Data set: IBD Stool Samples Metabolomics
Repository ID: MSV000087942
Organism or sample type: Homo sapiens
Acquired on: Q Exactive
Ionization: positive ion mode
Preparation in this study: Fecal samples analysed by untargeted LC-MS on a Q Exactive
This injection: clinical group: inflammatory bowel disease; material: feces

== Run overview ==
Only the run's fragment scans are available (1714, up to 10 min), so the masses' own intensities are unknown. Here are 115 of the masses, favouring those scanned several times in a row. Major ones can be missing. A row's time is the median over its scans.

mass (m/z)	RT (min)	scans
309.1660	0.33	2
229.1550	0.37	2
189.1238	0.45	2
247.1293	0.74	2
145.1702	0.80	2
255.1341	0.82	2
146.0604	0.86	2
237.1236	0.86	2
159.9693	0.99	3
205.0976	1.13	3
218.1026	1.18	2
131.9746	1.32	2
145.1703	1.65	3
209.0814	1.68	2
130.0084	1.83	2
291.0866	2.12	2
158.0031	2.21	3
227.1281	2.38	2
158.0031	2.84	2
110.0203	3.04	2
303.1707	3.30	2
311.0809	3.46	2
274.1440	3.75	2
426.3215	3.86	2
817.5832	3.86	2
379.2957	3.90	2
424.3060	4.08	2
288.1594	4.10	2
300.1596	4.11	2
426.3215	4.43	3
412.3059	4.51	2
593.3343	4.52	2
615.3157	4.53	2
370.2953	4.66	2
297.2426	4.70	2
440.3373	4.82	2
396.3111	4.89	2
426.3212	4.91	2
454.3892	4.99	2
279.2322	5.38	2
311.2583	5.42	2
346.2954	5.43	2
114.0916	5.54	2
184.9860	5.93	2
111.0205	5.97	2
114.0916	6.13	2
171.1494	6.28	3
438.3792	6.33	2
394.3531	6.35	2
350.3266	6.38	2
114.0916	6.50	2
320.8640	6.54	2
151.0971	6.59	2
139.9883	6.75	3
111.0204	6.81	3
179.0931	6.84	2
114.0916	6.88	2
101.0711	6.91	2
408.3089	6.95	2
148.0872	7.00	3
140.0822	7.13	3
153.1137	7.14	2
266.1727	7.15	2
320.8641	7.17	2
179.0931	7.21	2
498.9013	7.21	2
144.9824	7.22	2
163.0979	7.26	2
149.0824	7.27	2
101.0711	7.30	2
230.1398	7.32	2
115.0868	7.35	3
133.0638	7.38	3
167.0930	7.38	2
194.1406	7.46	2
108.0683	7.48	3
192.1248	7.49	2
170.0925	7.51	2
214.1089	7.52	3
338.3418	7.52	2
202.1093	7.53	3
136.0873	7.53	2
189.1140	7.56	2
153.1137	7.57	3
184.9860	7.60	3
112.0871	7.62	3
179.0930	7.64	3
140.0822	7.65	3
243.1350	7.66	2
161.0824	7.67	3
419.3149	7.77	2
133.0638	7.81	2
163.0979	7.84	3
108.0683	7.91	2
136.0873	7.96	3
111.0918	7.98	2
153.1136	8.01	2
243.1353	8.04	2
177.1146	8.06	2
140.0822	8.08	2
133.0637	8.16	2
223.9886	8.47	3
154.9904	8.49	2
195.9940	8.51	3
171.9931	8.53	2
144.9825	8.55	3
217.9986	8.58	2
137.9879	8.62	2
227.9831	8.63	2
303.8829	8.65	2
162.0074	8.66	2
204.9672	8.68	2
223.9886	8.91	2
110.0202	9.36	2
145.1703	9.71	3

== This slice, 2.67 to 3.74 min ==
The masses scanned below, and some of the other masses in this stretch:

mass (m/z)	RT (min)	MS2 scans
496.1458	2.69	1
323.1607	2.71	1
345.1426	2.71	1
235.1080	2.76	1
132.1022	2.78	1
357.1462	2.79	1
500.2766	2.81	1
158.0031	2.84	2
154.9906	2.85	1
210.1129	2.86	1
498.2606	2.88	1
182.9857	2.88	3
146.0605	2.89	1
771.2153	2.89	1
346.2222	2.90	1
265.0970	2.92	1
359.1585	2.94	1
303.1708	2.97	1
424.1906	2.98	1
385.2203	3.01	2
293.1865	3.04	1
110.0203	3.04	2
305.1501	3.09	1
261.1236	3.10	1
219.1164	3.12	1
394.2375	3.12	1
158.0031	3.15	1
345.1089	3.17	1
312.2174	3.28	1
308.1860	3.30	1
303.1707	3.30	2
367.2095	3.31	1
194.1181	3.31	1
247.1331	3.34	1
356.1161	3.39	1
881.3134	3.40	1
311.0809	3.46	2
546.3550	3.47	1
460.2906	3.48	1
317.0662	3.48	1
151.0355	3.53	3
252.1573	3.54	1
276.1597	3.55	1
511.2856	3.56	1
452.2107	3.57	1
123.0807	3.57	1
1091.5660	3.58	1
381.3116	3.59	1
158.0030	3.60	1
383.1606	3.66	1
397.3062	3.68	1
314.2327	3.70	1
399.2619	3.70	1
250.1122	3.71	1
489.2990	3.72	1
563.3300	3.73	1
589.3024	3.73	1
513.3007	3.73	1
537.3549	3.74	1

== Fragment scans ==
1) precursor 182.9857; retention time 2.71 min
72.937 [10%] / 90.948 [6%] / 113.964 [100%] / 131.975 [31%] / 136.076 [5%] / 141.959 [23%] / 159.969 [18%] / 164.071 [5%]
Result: Reads as inorganic or metal-containing ion.

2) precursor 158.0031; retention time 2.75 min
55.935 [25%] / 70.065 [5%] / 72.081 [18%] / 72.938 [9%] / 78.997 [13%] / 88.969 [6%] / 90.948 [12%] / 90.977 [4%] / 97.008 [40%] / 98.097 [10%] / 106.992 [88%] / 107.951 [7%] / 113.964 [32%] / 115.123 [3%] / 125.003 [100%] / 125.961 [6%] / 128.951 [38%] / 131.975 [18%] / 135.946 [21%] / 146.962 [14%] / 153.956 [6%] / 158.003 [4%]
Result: Unknown.

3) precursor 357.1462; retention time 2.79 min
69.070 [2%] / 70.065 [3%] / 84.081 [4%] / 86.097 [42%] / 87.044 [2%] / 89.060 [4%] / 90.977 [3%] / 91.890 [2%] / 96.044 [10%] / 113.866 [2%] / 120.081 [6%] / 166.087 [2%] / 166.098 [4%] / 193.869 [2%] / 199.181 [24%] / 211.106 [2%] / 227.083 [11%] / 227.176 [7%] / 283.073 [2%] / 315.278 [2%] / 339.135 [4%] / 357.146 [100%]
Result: Fragments with one fitting formula: 166.098 C8H12N3O+, 120.081 C8H10N+, 96.044 C5H6NO+, 89.060 C4H9O2+, 86.097 C5H12N+, 84.081 C5H10N+, 70.065 C4H8N+, 69.070 C5H9+. Possible markers: 120.081 (phenylalanine immonium), 86.097 (leucine or isoleucine immonium).

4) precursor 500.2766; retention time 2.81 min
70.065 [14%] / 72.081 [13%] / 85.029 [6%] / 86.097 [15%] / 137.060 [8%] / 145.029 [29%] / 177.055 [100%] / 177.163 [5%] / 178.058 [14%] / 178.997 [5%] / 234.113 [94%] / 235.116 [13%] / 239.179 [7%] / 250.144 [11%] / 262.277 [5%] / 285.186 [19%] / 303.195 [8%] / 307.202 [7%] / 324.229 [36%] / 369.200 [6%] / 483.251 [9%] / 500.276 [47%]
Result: Likely formula C27H37N3O6 ([M+H]+, ion C27H38N3O6+).
Peak assignments: m/z 500.276 precursor; m/z 483.251 C27H35N2O6+; m/z 324.229 C17H30N3O3+; m/z 307.202 C17H27N2O3+; m/z 303.195 C19H27O3+; m/z 285.186 C19H25O2+; m/z 250.144 C14H20NO3+; m/z 239.179 C18H23+; m/z 234.113 C13H16NO3+; m/z 177.055 C10H9O3+; m/z 145.029 C9H5O2+; m/z 137.060 C8H9O2+; m/z 86.097 C5H12N+; m/z 85.029 C4H5O2+; m/z 72.081 C4H10N+; m/z 70.065 C4H8N+
Structure candidates for C27H37N3O6 [M+H]+, most likely first: COc1cc(C=CC(=O)NCCCNCCCCNC(=O)CCc2ccc(O)c(OC)c2)ccc1O (in silico) (0.13); COc1cc(C=CC(=O)NCCCN(CCCCN)C(=O)CCc2ccc(O)c(OC)c2)ccc1O (in silico) (0.05); other (0.82)

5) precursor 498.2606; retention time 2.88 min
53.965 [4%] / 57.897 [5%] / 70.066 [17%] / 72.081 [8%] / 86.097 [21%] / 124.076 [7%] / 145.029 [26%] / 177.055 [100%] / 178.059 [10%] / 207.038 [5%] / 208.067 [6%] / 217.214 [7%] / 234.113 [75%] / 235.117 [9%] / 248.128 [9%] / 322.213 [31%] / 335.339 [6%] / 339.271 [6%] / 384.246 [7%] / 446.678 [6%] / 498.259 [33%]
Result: Di-feruloyl-spermidine, COc1cc(C=CC(=O)NCCCCNCCCNC(=O)C=Cc2ccc(O)c(OC)c2)ccc1O or a close isomer (C27H35N3O6, [M+H]+). Likely class: Phenols.
Peak assignments: m/z 498.259 precursor; m/z 322.213 C17H28N3O3+; m/z 248.128 C14H18NO3+; m/z 234.113 C13H16NO3+; m/z 177.055 C10H9O3+; m/z 145.029 C9H5O2+; m/z 124.076 C7H10NO+; m/z 86.097 C5H12N+; m/z 72.081 C4H10N+; m/z 70.066 C4H8N+
Structure candidates for C27H35N3O6 [M+H]+, most likely first: Di-feruloyl-spermidine, COc1cc(C=CC(=O)NCCCCNCCCNC(=O)C=Cc2ccc(O)c(OC)c2)ccc1O (0.39); COc1cc(C=CC(=O)NCCCN(CCCCN)C(=O)C=Cc2ccc(O)c(OC)c2)ccc1O (0.14); COc1cc(C=CC(=O)NCCCCN(CCCN)C(=O)C=Cc2ccc(O)c(OC)c2)ccc1O (0.10); other (0.37)

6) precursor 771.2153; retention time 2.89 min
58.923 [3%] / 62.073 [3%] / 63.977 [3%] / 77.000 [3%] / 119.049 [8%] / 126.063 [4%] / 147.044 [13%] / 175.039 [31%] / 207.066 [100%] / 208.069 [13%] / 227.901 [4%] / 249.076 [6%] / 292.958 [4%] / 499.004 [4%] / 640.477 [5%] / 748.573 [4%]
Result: The ion is C37H39O18+. Likely class: Flavonoids.
Peak assignments: m/z 249.076 C13H13O5+; m/z 207.066 C11H11O4+; m/z 175.039 C10H7O3+; m/z 147.044 C9H7O2+; m/z 119.049 C8H7O+

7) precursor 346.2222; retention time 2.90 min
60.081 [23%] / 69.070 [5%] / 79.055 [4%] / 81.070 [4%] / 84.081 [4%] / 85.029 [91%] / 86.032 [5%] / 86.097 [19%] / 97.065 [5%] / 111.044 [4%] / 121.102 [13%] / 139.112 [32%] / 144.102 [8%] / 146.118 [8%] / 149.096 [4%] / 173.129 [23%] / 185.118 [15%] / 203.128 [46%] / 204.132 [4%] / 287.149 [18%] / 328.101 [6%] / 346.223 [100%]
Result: CAR 10:1;O2, C17H31NO6, [M+H]+; acylcarnitine by its class-specific fragments. Only the carbons, unsaturation and extra oxygens of the chain are known.
Peak assignments: m/z 346.223 precursor; m/z 287.149 C14H23O6+; m/z 203.128 C10H19O4+; m/z 185.118 C10H17O3+; m/z 149.096 C10H13O+; m/z 146.118 C7H16NO2+; m/z 144.102 C7H14NO2+; m/z 139.112 C9H15O+; m/z 121.102 C9H13+; m/z 111.044 C6H7O2+; m/z 97.065 C6H9O+; m/z 86.097 C5H12N+; m/z 85.029 C4H5O2+; m/z 84.081 C5H10N+; m/z 81.070 C6H9+; m/z 79.055 C6H7+; m/z 69.070 C5H9+; m/z 60.081 C3H10N+

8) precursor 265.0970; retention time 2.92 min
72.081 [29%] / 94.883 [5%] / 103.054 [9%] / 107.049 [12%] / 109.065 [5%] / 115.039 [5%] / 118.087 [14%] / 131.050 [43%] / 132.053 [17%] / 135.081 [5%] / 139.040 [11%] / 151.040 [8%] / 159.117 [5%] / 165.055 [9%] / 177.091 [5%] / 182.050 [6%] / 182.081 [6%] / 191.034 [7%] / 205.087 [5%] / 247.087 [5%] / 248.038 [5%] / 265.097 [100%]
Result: Mass differences fit H2O to 247.087. Fragments with one fitting formula: 159.117 C12H15+, 135.081 C9H11O+, 118.087 C5H12NO2+, 109.065 C7H9O+, 107.049 C7H7O+, 103.054 C8H7+, 72.081 C4H10N+.

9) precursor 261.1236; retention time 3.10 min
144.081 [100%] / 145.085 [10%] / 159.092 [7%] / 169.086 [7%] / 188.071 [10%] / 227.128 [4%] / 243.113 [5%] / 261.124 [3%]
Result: The ion is C14H17N2O3+. Likely class: Indoles and derivatives.
Peak assignments: m/z 261.124 precursor; m/z 243.113 C14H15N2O2+; m/z 188.071 C11H10NO2+; m/z 169.086 C9H13O3+; m/z 159.092 C10H11N2+; m/z 144.081 C10H10N+

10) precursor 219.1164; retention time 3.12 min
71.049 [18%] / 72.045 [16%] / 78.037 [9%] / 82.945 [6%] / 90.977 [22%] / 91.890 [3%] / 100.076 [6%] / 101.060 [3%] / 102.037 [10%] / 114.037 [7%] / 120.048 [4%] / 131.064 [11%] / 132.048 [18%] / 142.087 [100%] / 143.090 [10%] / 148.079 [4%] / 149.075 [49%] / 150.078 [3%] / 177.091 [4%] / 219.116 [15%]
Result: Likely formula C9H18N2O2S ([M+H]+, ion C9H19N2O2S+). Likely class: Carboxylic acids and derivatives.
Peak assignments: m/z 219.116 precursor; m/z 149.075 C5H13N2OS+; m/z 148.079 C6H14NOS+; m/z 142.087 C7H12NO2+; m/z 132.048 C5H10NOS+; m/z 131.064 C5H11N2S+; m/z 120.048 C4H10NOS+; m/z 114.037 C5H8NS+; m/z 102.037 C4H8NS+; m/z 100.076 C5H10NO+; m/z 78.037 C2H8NS+; m/z 72.045 C3H6NO+; m/z 71.049 C4H7O+
Structure candidates for C9H18N2O2S [M+H]+, most likely first: CC(C)C(=O)NCCC(=O)NCCS (in silico) (0.16); N-[3-oxo-3-(2-sulfanylethylamino)propyl]butanamide, CCCC(=O)NCCC(=O)NCCS (0.08); other (0.76)

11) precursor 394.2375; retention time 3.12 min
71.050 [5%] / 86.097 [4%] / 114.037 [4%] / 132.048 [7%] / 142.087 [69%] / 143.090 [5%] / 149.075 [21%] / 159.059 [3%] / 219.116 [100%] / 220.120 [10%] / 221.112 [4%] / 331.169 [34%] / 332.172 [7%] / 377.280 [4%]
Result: Candidate ion formulas, none certain: C17H36N3O5S+, score 0.33. Fragments with one fitting formula: 142.087 C7H12NO2+, 71.050 C4H7O+.

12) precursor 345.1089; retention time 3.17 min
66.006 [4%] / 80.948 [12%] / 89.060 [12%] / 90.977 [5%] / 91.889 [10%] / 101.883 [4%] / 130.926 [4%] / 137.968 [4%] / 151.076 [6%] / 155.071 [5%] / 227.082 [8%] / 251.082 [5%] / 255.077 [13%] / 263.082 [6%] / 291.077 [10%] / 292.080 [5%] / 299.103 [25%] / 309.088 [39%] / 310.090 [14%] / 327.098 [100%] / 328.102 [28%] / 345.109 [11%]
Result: Likely formula C17H16N2O6 ([M+H]+, ion C17H17N2O6+).
Peak assignments: m/z 345.109 precursor; m/z 327.098 C17H15N2O5+; m/z 309.088 C17H13N2O4+; m/z 299.103 C16H15N2O4+; m/z 291.077 C17H11N2O3+; m/z 263.082 C16H11N2O2+; m/z 255.077 C14H11N2O3+; m/z 251.082 C15H11N2O2+; m/z 227.082 C13H11N2O2+; m/z 155.071 C8H11O3+; m/z 151.076 C9H11O2+; m/z 89.060 C4H9O2+
Structure candidates for C17H16N2O6 [M+H]+, most likely first: O=C(O)c1cc2c([nH]c3ccccc32)c(C(=O)CC(O)C(O)CO)n1 (in silico) (0.11); O=Cc1cc2c([nH]c3ccccc32)c(C(=O)C(O)C(O)C(O)CO)n1 (in silico) (0.03); other (0.86)

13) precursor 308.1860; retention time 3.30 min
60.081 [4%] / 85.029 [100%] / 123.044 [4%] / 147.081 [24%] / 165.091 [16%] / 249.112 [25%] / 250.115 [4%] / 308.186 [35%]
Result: The ion is C17H26NO4+.
Peak assignments: m/z 308.186 precursor; m/z 249.112 C14H17O4+; m/z 165.091 C10H13O2+; m/z 147.081 C10H11O+; m/z 123.044 C7H7O2+; m/z 85.029 C4H5O2+; m/z 60.081 C3H10N+

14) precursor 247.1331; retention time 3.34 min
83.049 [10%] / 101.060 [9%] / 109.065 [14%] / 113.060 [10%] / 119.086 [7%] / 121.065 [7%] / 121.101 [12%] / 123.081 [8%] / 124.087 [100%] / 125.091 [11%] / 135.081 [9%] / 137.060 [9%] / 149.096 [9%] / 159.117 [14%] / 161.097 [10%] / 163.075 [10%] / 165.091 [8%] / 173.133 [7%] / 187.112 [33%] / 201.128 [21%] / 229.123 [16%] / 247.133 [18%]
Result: The ion is C15H19O3+.
Peak assignments: m/z 247.133 precursor; m/z 229.123 C15H17O2+; m/z 201.128 C14H17O+; m/z 187.112 C13H15O+; m/z 173.133 C13H17+; m/z 165.091 C10H13O2+; m/z 163.075 C10H11O2+; m/z 161.097 C11H13O+; m/z 159.117 C12H15+; m/z 149.096 C10H13O+; m/z 137.060 C8H9O2+; m/z 135.081 C9H11O+; m/z 123.081 C8H11O+; m/z 121.101 C9H13+; m/z 121.065 C8H9O+; m/z 119.086 C9H11+; m/z 113.060 C6H9O2+; m/z 109.065 C7H9O+; m/z 101.060 C5H9O2+; m/z 83.049 C5H7O+

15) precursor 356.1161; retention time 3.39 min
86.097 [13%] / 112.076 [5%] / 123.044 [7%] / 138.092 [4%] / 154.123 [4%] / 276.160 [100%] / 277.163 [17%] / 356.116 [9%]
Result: Likely formula C16H21NO6S ([M+H]+, ion C16H22NO6S+). Likely class: Organic sulfuric acids and derivatives.
Peak assignments: m/z 356.116 precursor; m/z 276.160 C16H22NO3+; m/z 138.092 C8H12NO+; m/z 123.044 C7H7O2+; m/z 112.076 C6H10NO+; m/z 86.097 C5H12N+
Structure candidates for C16H21NO6S [M+H]+, most likely first: O=C(C=CCCc1ccc(OS(=O)(=O)O)c(O)c1)N1CCCCC1 (in silico) (0.09); O=C(C=CCCc1ccc(O)c(OS(=O)(=O)O)c1)N1CCCCC1 (in silico) (0.06); other (0.85)

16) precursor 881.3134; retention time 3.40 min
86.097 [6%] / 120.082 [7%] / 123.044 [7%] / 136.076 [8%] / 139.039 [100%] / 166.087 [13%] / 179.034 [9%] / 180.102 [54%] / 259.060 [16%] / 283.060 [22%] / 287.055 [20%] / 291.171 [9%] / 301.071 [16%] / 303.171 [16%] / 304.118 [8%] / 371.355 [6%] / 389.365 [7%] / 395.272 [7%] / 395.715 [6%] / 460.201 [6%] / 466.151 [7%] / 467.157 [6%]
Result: Fragments with one fitting formula: 139.039 C7H7O3+, 136.076 C8H10NO+, 123.044 C7H7O2+, 120.082 C8H10N+, 86.097 C5H12N+.

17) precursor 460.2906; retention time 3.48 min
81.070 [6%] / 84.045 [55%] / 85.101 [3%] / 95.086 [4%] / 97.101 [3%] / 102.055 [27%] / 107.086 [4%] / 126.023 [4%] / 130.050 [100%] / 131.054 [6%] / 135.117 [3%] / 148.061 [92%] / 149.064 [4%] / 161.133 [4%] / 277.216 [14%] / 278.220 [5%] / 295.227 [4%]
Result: Likely formula C23H41NO8 ([M+H]+, ion C23H42NO8+). Likely class: Carboxylic acids and derivatives.
Peak assignments: m/z 295.227 C18H31O3+; m/z 277.216 C18H29O2+; m/z 148.061 C5H10NO4+; m/z 130.050 C5H8NO3+; m/z 107.086 C8H11+; m/z 102.055 C4H8NO2+; m/z 84.045 C4H6NO+; m/z 81.070 C6H9+

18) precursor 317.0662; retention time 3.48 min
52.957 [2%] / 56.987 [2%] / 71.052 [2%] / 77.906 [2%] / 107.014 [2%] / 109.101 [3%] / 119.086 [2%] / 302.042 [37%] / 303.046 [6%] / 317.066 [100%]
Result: The ion is C16H13O7+. Likely class: Flavonoids.
Peak assignments: m/z 317.066 precursor; m/z 302.042 C15H10O7+•

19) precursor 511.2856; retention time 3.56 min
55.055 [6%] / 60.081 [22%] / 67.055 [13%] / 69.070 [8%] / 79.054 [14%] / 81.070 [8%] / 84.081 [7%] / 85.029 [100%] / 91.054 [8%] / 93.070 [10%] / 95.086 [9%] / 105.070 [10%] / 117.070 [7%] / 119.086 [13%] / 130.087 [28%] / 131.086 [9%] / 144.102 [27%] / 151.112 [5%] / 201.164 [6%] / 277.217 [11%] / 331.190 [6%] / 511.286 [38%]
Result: Candidate ion formulas, none certain: C22H43N2O11+, score 0.20. Fragments with one fitting formula: 151.112 C10H15O+, 144.102 C7H14NO2+, 131.086 C10H11+, 130.087 C6H12NO2+, 119.086 C9H11+, 117.070 C9H9+, 105.070 C8H9+, 95.086 C7H11+, 93.070 C7H9+, 91.054 C7H7+, 85.029 C4H5O2+, 84.081 C5H10N+, 81.070 C6H9+, 79.054 C6H7+, 69.070 C5H9+, 67.055 C5H7+, 60.081 C3H10N+, 55.055 C4H7+. Possible markers: 85.029 (the acylcarnitine marker).

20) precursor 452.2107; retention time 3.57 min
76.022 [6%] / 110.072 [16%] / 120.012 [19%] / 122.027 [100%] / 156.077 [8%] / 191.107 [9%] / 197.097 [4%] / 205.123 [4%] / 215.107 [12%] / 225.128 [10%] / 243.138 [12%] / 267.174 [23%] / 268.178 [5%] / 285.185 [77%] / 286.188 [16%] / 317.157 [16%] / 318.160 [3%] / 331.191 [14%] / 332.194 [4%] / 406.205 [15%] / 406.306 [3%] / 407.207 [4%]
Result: Likely formula C23H33NO6S ([M+H]+, ion C23H34NO6S+).
Peak assignments: m/z 406.205 C22H32NO4S+; m/z 331.191 C20H27O4+; m/z 317.157 C19H25O2S+; m/z 285.185 C19H25O2+; m/z 267.174 C19H23O+; m/z 243.138 C16H19O2+; m/z 225.128 C16H17O+; m/z 215.107 C14H15O2+; m/z 197.097 C14H13O+; m/z 191.107 C12H15O2+; m/z 122.027 C3H8NO2S+; m/z 120.012 C3H6NO2S+; m/z 76.022 C2H6NS+

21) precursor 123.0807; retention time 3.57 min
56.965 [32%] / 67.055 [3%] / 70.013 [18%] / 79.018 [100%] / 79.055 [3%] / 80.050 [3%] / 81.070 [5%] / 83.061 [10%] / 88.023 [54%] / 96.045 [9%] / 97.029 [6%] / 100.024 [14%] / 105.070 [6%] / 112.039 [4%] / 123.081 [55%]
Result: Likely formula C8H10O ([M+H]+, ion C8H11O+).

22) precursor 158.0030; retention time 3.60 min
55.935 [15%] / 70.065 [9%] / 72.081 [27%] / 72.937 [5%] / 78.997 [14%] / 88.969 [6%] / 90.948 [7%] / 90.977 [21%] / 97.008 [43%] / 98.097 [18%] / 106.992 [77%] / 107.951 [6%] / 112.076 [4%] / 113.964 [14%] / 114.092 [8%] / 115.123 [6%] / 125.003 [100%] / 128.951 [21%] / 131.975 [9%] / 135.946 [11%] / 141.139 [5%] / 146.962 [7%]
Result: Unknown.

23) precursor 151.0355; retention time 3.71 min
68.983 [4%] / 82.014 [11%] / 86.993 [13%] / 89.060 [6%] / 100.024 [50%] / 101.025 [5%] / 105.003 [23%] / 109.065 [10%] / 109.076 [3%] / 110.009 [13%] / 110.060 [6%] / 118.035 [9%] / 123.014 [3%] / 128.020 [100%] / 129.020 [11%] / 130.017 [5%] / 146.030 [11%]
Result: Probably not a sample metabolite as such: magnesium adduct ion, MgC5H7N2O2+.

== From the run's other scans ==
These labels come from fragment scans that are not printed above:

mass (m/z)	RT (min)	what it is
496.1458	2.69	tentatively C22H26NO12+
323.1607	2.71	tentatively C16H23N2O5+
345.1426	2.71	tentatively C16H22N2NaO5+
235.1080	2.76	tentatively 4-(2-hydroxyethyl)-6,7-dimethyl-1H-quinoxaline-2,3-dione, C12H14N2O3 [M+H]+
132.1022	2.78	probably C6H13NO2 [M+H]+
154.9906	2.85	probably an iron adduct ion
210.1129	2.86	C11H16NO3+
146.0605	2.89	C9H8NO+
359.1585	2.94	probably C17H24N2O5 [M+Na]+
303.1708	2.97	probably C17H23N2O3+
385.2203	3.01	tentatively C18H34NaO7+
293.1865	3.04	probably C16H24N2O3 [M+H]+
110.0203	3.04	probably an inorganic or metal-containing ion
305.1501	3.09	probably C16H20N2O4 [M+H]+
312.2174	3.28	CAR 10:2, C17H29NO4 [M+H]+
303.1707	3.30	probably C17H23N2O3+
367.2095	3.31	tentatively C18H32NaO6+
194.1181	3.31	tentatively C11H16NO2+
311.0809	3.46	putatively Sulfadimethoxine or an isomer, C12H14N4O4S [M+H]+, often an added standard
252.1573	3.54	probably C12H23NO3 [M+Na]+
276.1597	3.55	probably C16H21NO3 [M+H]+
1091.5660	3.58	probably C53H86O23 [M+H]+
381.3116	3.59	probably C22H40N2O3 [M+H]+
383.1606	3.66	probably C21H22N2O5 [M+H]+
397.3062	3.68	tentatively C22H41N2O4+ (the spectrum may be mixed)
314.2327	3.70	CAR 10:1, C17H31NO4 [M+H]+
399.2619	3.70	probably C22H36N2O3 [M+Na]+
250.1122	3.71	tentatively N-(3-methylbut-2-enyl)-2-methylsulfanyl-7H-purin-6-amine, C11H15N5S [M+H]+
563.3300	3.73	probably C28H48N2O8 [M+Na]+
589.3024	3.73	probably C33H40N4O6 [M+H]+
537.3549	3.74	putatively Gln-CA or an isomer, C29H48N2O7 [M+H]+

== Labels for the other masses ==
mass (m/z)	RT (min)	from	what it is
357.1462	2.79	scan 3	unlabelled
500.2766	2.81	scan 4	probably C27H37N3O6 [M+H]+
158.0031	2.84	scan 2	unlabelled
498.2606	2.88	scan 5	Di-feruloyl-spermidine or an isomer, C27H35N3O6 [M+H]+
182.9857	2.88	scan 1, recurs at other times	probably an inorganic or metal-containing ion (perhaps background, or a peak's tail)
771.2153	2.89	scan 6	C37H39O18+
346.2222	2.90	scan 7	CAR 10:1;O2, C17H31NO6 [M+H]+
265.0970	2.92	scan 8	unlabelled
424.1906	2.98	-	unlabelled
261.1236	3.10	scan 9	C14H17N2O3+
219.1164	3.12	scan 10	probably C9H18N2O2S [M+H]+
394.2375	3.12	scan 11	unlabelled
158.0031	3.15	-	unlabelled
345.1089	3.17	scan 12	probably C17H16N2O6 [M+H]+
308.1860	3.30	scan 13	C17H26NO4+
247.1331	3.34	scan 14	C15H19O3+
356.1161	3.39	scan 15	probably C16H21NO6S [M+H]+
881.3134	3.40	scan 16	unlabelled
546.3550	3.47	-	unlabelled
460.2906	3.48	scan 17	probably C23H41NO8 [M+H]+
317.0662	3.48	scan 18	C16H13O7+
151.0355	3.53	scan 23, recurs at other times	probably a magnesium adduct ion (perhaps background, or a peak's tail)
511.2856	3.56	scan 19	unlabelled
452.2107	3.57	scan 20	probably C23H33NO6S [M+H]+
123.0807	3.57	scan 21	probably C8H10O [M+H]+
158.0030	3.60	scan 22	unlabelled
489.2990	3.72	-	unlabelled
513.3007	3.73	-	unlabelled